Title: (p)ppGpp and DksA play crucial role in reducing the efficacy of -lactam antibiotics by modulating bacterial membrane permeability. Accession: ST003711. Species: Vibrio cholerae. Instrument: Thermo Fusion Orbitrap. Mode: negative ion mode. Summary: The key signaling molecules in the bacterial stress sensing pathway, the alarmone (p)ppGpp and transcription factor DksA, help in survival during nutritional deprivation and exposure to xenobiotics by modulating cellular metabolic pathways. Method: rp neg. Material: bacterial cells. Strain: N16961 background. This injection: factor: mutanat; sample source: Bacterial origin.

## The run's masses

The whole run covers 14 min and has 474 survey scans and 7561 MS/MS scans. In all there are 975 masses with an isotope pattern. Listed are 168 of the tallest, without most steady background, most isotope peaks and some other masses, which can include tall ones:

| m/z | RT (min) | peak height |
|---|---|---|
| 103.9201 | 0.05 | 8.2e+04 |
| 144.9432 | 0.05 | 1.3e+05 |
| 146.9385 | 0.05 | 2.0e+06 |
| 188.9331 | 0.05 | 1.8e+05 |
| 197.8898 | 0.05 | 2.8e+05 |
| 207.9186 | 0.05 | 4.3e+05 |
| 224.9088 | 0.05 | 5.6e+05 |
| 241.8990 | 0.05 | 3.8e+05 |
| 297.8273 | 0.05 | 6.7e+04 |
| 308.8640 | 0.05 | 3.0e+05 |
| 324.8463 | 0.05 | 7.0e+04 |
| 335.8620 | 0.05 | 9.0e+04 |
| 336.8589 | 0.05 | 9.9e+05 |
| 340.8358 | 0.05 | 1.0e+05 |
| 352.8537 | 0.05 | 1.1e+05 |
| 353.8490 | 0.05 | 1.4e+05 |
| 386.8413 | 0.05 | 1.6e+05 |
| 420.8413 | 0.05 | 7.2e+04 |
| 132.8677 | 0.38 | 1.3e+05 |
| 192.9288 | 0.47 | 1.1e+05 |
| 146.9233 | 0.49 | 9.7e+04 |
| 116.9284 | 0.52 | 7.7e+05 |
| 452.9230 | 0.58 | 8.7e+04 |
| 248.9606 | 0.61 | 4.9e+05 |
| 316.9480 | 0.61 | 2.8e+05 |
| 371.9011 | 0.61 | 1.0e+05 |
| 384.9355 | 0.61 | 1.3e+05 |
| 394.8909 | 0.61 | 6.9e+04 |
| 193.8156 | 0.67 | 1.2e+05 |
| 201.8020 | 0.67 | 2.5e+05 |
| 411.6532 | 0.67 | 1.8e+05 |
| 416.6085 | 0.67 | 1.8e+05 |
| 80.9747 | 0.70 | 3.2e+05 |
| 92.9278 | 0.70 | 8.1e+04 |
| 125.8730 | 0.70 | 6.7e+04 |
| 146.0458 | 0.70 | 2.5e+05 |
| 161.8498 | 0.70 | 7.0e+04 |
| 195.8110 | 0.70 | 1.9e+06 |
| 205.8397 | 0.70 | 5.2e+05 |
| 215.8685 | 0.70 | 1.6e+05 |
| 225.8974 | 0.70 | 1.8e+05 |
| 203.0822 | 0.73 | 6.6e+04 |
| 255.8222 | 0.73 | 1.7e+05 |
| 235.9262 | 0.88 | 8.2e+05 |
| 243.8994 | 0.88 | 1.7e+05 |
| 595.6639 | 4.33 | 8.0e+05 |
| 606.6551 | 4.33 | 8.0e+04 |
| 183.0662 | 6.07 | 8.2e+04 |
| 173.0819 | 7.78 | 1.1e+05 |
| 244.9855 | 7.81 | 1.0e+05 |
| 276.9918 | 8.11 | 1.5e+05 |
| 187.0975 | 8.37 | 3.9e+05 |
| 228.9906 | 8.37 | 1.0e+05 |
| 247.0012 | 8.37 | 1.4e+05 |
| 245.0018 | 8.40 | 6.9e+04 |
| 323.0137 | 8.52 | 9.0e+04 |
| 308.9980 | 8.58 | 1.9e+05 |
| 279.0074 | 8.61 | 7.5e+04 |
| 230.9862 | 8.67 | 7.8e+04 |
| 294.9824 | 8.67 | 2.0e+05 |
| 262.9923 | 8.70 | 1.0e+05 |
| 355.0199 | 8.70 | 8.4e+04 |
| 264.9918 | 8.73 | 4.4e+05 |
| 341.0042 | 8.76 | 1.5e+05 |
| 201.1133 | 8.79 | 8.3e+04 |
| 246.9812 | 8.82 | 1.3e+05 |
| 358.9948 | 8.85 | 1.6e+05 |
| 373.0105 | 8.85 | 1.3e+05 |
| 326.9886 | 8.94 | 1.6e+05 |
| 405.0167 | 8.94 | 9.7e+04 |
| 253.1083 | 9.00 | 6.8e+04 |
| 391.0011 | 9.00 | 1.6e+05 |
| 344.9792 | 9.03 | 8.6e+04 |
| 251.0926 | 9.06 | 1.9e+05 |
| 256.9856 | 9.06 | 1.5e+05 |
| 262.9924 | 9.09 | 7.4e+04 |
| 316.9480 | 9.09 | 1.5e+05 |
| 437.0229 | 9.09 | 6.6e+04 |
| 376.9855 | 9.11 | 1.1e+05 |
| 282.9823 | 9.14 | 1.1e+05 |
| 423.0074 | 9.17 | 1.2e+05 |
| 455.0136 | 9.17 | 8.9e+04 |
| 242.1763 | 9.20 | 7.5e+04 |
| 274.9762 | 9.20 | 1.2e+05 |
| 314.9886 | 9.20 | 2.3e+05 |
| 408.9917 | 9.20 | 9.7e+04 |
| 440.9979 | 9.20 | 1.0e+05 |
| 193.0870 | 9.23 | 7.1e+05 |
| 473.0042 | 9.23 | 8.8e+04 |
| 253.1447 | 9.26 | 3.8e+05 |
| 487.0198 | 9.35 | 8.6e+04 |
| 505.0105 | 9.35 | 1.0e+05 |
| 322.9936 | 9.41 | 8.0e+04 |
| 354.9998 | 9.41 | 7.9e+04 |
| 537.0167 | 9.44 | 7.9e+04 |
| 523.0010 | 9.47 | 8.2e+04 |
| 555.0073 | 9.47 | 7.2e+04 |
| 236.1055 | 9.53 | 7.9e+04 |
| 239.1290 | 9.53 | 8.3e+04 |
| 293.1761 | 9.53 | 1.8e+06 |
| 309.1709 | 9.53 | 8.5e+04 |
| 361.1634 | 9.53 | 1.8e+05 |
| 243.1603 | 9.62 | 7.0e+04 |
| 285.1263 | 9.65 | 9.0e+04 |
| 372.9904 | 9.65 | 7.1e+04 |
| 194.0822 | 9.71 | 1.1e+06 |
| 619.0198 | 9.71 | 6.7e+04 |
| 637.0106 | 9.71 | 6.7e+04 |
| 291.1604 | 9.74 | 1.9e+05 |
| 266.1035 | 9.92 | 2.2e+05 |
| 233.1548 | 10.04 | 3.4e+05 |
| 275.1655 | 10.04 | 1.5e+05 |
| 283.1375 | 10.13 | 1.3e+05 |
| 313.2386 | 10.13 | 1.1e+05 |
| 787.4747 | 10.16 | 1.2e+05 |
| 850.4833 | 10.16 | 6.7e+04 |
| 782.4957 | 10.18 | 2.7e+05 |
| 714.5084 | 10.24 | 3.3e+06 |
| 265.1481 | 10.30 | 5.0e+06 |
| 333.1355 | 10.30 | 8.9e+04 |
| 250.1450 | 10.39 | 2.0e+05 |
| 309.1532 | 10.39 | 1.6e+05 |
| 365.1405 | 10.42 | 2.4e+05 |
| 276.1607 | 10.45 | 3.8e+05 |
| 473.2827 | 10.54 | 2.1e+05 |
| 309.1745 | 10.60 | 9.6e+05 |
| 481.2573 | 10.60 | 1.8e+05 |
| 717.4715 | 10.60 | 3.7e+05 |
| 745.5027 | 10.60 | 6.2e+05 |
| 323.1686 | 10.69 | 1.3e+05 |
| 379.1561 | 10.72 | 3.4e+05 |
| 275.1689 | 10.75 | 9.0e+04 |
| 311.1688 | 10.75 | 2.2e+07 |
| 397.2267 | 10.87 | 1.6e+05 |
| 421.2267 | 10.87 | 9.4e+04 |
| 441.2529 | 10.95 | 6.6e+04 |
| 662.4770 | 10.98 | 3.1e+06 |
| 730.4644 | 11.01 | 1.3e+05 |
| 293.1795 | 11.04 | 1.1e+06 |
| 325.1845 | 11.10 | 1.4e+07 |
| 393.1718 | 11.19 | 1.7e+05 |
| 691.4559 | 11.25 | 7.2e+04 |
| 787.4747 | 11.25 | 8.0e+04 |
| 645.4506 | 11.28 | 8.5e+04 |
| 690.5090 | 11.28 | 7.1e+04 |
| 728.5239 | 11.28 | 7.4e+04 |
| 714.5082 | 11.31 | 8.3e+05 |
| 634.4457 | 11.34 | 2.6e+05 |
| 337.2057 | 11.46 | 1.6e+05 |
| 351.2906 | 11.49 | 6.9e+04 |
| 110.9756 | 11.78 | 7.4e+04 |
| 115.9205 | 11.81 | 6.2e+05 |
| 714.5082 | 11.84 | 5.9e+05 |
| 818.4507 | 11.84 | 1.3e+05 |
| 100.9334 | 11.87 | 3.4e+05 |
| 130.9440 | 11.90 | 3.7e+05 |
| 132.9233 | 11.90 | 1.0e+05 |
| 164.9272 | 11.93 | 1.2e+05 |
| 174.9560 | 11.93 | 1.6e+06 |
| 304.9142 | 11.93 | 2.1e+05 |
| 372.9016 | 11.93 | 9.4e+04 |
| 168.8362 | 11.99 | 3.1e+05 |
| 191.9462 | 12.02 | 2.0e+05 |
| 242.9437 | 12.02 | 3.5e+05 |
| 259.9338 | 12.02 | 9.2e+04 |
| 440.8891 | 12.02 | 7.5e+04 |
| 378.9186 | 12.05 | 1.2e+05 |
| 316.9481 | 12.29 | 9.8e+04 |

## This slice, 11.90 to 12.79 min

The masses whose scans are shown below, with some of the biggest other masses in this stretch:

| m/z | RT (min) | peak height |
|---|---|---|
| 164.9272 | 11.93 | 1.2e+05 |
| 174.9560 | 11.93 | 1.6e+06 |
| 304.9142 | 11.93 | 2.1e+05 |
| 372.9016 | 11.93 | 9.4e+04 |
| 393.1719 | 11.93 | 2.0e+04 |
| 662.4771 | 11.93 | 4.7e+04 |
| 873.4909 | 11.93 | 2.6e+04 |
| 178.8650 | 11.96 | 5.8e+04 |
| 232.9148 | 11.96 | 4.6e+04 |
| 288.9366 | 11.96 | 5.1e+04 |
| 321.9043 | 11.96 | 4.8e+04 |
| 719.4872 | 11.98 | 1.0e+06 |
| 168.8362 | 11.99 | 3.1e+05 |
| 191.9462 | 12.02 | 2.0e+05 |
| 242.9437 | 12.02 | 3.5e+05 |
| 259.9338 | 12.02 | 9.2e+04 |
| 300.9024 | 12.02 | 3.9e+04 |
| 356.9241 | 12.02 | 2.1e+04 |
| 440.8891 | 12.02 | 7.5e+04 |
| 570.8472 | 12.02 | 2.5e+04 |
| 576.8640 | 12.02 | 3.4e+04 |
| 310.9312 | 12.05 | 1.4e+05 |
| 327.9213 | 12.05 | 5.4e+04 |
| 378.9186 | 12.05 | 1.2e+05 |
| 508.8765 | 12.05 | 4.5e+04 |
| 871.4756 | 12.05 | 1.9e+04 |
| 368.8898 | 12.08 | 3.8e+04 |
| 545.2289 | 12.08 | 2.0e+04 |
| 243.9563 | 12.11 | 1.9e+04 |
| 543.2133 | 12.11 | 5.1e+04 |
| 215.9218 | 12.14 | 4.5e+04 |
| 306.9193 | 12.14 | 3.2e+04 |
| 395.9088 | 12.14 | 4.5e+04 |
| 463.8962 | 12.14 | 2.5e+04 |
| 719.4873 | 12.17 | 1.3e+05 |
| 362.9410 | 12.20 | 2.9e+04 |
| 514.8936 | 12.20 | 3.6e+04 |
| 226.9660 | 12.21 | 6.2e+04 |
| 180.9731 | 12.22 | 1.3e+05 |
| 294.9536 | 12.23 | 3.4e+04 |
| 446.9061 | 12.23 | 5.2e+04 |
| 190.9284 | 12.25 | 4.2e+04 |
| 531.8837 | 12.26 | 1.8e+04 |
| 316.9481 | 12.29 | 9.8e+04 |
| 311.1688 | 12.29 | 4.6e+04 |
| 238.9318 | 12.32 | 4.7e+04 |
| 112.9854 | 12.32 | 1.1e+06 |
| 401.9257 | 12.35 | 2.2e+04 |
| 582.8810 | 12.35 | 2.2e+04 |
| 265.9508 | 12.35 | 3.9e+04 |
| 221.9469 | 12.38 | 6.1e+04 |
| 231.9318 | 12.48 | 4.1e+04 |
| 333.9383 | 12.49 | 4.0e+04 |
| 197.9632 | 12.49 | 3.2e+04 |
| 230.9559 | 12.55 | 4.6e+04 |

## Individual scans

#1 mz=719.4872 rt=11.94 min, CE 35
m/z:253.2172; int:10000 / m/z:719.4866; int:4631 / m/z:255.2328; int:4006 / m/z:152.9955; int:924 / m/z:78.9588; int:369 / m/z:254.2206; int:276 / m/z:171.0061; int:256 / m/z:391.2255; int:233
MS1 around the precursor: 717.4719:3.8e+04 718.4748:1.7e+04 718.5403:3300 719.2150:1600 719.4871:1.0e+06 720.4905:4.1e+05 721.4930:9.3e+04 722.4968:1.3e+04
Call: The fragments point to phosphatidylglycerol (or its isomer BMP): PG 16:0_16:1, C38H73O10P, [M-H]-.
Peaks: 719.4866: C38H72O10P- (precursor) | 255.2328: C16H31O2- | 253.2172: C16H29O2- | 152.9955: C3H6O5P-

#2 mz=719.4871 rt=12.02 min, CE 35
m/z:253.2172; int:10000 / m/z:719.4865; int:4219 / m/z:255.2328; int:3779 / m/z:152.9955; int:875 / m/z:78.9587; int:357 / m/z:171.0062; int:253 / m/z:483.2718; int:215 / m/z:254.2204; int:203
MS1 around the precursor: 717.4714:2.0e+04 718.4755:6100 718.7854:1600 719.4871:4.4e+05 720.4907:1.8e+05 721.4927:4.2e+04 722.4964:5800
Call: Lipid: PG 16:0_16:1 (C38H73O10P, [M-H]-). Double-bond positions are not determined.
Peaks: 719.4865: C38H72O10P- (precursor) | 255.2328: C16H31O2- | 253.2172: C16H29O2- | 152.9955: C3H6O5P-

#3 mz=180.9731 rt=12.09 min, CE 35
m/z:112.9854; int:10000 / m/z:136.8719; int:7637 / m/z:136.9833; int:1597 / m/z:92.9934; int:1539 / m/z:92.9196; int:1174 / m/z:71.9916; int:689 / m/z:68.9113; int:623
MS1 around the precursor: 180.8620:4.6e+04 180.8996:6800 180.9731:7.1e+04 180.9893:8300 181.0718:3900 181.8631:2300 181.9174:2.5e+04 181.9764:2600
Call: The ion is C3HF3NaO4-. (p = 0.92). Class: Carboxylic acids and derivatives. This ion alone may not settle the call.
Peaks: 136.9833: C2HF3NaO2- | 112.9854: C2F3O2-

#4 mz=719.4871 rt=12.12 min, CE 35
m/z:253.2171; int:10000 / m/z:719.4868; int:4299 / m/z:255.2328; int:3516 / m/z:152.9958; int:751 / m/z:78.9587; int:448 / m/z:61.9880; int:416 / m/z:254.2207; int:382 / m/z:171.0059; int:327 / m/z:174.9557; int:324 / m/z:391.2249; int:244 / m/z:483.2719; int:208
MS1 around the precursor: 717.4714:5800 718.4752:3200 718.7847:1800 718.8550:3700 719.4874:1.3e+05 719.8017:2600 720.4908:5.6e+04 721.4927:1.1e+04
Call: Lipid: PG 16:0_16:1 (C38H73O10P, [M-H]-). Double-bond positions are not determined.
Peaks: 719.4868: C38H72O10P- (precursor) | 255.2328: C16H31O2- | 253.2171: C16H29O2- | 152.9958: C3H6O5P- | 78.9587: O3P-

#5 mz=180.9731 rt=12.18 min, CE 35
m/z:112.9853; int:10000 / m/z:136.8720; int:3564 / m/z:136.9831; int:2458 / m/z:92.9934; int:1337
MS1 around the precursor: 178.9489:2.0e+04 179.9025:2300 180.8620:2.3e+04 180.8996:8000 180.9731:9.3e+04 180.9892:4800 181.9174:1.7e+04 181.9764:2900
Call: The ion is C3HF3NaO4-. This ion alone may not settle the call. (p = 0.90).
Peaks: 136.9831: C2HF3NaO2- | 112.9853: C2F3O2-

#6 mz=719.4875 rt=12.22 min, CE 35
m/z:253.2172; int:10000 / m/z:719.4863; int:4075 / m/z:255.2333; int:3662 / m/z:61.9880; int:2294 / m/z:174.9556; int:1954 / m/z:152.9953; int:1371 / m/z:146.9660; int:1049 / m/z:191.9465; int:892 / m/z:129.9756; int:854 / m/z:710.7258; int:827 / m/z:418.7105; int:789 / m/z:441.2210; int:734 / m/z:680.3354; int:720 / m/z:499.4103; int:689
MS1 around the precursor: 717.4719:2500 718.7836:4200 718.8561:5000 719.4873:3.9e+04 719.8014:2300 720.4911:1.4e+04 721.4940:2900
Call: phosphatidylglycerol (or its isomer BMP); PG 16:0_16:1; C38H73O10P; [M-H]-.
Peaks: 719.4863: C38H72O10P- (precursor) | 255.2333: C16H31O2- | 253.2172: C16H29O2- | 152.9953: C3H6O5P-

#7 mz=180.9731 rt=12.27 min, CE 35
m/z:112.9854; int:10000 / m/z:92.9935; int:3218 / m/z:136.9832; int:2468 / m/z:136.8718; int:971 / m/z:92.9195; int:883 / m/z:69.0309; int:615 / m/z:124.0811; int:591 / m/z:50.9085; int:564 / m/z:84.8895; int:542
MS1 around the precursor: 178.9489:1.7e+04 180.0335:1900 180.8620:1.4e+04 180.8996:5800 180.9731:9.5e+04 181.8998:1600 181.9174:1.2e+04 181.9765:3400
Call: The ion is C3HF3NaO4-. This ion alone may not settle the call. (p = 0.91).
Peaks: 136.9832: C2HF3NaO2- | 112.9854: C2F3O2-

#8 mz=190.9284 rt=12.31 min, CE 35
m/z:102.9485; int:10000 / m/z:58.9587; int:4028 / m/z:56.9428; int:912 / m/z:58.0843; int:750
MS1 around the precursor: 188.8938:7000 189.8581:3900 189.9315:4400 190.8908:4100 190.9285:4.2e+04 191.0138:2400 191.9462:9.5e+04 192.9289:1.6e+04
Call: Likely inorganic or metal-containing ion. This scan alone may not settle the call. (p = 0.78)

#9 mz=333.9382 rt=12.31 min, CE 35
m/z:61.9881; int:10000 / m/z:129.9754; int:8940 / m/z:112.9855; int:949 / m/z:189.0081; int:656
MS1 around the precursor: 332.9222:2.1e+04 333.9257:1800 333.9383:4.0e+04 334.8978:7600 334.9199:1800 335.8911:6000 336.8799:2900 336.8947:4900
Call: Reads as salt cluster ion (C4H4NO11Na4-). (p = 0.94)

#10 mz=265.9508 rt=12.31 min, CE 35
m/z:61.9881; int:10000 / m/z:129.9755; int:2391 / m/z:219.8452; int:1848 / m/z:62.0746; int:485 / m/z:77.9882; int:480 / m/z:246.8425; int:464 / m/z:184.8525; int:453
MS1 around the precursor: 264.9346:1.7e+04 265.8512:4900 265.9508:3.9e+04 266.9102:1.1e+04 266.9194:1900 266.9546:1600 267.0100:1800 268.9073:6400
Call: Reads as salt cluster ion (C3H3NO9Na3-). (p = 0.97)

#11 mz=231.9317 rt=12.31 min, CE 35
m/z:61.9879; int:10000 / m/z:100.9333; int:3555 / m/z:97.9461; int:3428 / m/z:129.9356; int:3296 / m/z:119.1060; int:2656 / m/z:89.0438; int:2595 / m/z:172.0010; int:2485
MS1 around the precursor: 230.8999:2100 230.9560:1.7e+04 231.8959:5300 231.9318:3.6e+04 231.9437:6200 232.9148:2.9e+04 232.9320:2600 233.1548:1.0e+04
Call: Likely inorganic or metal-containing ion. (p = 0.65)

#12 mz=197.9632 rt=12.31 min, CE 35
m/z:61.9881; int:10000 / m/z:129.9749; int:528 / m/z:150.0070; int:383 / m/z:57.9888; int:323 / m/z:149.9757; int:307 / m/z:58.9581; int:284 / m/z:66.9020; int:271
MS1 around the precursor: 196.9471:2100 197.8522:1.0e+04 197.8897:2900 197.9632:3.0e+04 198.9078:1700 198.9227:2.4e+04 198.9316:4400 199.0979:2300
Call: Tentative formulas, best first: C4H5ClNO4S-, score 0.28. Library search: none.

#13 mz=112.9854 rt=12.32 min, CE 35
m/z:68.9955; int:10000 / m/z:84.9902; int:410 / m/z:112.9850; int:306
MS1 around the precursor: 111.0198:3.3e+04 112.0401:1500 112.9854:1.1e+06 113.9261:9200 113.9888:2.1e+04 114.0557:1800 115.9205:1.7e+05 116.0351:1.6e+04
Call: [M-H]- of C2HF3O2; best candidate, uncertain: Trifluoroacetic acid, O=C(O)C(F)(F)F. (p = 0.60). Class: Carboxylic acids and derivatives.
Ranked candidates for C2HF3O2 [M-H]-: Trifluoroacetic acid, O=C(O)C(F)(F)F, p=60% | something else, p=40%
Peaks: 112.9850: C2F3O2- (precursor) | 84.9902: CF3O- | 68.9955: CF3-

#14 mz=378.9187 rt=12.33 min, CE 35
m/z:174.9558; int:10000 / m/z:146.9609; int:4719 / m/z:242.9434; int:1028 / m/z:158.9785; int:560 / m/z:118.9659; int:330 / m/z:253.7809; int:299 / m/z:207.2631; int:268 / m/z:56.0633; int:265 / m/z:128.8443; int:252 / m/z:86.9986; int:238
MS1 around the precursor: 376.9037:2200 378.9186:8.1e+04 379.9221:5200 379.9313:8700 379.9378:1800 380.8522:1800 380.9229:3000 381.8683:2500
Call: Likely inorganic or metal-containing ion. (p = 0.80)

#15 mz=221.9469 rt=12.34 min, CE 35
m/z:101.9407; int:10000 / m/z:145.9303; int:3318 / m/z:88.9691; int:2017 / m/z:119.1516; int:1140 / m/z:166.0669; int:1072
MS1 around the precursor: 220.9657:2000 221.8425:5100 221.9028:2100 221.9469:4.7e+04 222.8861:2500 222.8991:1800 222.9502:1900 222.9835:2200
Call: Likely inorganic or metal-containing ion. (p = 0.80)

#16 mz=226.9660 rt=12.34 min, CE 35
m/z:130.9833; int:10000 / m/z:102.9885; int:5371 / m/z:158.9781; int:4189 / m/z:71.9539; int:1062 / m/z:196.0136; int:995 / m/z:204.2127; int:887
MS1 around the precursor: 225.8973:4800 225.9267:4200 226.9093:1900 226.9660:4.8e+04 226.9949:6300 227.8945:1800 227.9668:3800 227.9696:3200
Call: Likely inorganic or metal-containing ion. This scan alone may not settle the call. (p = 0.78)

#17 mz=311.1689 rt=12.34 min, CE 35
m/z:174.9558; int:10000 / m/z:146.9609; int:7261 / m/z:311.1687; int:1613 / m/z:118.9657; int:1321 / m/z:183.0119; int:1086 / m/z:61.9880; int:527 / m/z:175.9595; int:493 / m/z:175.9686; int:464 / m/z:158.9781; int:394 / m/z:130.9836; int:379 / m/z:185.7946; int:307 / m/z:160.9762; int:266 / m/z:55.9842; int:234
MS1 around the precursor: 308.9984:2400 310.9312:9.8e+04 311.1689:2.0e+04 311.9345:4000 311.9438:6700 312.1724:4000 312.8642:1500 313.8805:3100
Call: Best ion formula, uncertain: C17H27O3S-. Some main peaks are unassigned, so the spectrum may be mixed. The spectrum may be mixed.

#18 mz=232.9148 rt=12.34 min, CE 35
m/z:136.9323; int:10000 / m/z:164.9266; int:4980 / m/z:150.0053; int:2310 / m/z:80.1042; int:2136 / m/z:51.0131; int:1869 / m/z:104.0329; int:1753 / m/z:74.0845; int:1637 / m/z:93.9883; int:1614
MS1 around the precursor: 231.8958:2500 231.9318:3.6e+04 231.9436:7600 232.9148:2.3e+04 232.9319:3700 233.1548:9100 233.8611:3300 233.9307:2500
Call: Likely inorganic or metal-containing ion. This scan alone may not settle the call. (p = 0.78)

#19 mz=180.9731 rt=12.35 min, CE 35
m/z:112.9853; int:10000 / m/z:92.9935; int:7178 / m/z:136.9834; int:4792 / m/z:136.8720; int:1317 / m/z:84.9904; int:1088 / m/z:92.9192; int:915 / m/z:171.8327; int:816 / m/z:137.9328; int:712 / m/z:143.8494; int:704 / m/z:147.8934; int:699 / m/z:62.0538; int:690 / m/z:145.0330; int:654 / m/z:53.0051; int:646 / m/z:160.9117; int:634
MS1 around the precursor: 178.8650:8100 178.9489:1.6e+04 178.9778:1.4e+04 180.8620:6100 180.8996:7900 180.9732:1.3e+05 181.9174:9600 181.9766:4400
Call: Likely inorganic or metal-containing ion. (p = 0.80)

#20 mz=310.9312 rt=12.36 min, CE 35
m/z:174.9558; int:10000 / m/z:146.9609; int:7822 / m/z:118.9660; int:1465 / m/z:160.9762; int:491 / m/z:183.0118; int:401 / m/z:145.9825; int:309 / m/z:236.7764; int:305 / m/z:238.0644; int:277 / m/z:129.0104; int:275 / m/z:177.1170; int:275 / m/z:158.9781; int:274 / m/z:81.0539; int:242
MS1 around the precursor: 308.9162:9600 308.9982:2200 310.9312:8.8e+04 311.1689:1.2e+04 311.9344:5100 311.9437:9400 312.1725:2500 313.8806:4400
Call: Likely inorganic or metal-containing ion. (p = 0.80)

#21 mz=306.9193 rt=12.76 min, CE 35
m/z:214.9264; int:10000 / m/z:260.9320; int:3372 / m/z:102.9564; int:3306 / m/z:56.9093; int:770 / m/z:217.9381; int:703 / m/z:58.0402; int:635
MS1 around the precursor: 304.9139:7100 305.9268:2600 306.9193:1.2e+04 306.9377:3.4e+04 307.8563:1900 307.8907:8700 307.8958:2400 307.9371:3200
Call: Likely inorganic or metal-containing ion. (p = 0.80) The spectrum may be mixed.

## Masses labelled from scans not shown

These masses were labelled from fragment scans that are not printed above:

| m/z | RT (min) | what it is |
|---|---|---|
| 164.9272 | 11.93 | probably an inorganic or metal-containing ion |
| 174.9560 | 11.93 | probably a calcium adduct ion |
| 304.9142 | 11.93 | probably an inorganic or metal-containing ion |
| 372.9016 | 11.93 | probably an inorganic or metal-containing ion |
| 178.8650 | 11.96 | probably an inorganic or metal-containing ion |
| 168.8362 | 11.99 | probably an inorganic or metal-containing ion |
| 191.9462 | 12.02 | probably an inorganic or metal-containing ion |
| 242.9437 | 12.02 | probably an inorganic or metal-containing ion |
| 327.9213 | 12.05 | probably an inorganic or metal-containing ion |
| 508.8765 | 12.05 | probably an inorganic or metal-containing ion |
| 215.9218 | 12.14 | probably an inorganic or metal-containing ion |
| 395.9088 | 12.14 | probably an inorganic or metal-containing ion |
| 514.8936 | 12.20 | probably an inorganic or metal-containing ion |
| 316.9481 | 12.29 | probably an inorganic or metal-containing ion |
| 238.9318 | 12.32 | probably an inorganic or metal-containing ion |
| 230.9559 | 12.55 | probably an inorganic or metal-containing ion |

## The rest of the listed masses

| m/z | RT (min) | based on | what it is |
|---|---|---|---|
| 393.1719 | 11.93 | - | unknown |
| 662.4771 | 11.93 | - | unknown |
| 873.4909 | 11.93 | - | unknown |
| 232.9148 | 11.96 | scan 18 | probably an inorganic or metal-containing ion |
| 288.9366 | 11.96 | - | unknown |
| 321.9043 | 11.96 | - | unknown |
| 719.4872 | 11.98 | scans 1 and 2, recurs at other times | PG 16:0_16:1 or its isomer BMP, C38H73O10P [M-H]- (perhaps background, or a peak's tail) |
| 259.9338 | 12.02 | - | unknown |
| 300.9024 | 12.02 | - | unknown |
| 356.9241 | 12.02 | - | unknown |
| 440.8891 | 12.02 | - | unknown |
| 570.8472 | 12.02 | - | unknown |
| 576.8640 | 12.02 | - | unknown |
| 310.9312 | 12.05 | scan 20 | probably an inorganic or metal-containing ion |
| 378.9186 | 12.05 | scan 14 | probably an inorganic or metal-containing ion |
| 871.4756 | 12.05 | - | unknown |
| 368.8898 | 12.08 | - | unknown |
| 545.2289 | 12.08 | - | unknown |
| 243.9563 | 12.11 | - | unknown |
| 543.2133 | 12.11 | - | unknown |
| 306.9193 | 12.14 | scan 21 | probably an inorganic or metal-containing ion |
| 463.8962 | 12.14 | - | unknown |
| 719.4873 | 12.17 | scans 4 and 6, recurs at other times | PG 16:0_16:1 or its isomer BMP, C38H73O10P [M-H]- (perhaps background, or a peak's tail) |
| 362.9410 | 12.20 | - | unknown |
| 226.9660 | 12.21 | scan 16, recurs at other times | probably an inorganic or metal-containing ion (perhaps background, or a peak's tail) |
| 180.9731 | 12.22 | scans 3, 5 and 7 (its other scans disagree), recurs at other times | probably C3HF3NaO4- (perhaps background, or a peak's tail) |
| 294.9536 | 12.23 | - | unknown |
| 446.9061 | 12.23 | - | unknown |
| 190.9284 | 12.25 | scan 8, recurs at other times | probably an inorganic or metal-containing ion (perhaps background, or a peak's tail) |
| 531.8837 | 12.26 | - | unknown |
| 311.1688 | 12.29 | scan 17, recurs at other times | tentatively C17H27O3S- (the spectrum may be mixed) (perhaps background, or a peak's tail) |
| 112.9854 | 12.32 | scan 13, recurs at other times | tentatively Trifluoroacetic acid, C2HF3O2 [M-H]-, usually a lab contaminant (perhaps background, or a peak's tail) |
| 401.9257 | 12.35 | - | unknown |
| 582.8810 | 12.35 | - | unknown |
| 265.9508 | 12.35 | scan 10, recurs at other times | probably a salt cluster ion (perhaps background, or a peak's tail) |
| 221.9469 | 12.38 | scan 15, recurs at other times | probably an inorganic or metal-containing ion (perhaps background, or a peak's tail) |
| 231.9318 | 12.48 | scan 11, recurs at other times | probably an inorganic or metal-containing ion (perhaps background, or a peak's tail) |
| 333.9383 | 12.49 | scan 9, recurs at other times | probably a salt cluster ion (perhaps background, or a peak's tail) |
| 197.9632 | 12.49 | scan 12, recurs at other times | unknown (perhaps background, or a peak's tail) |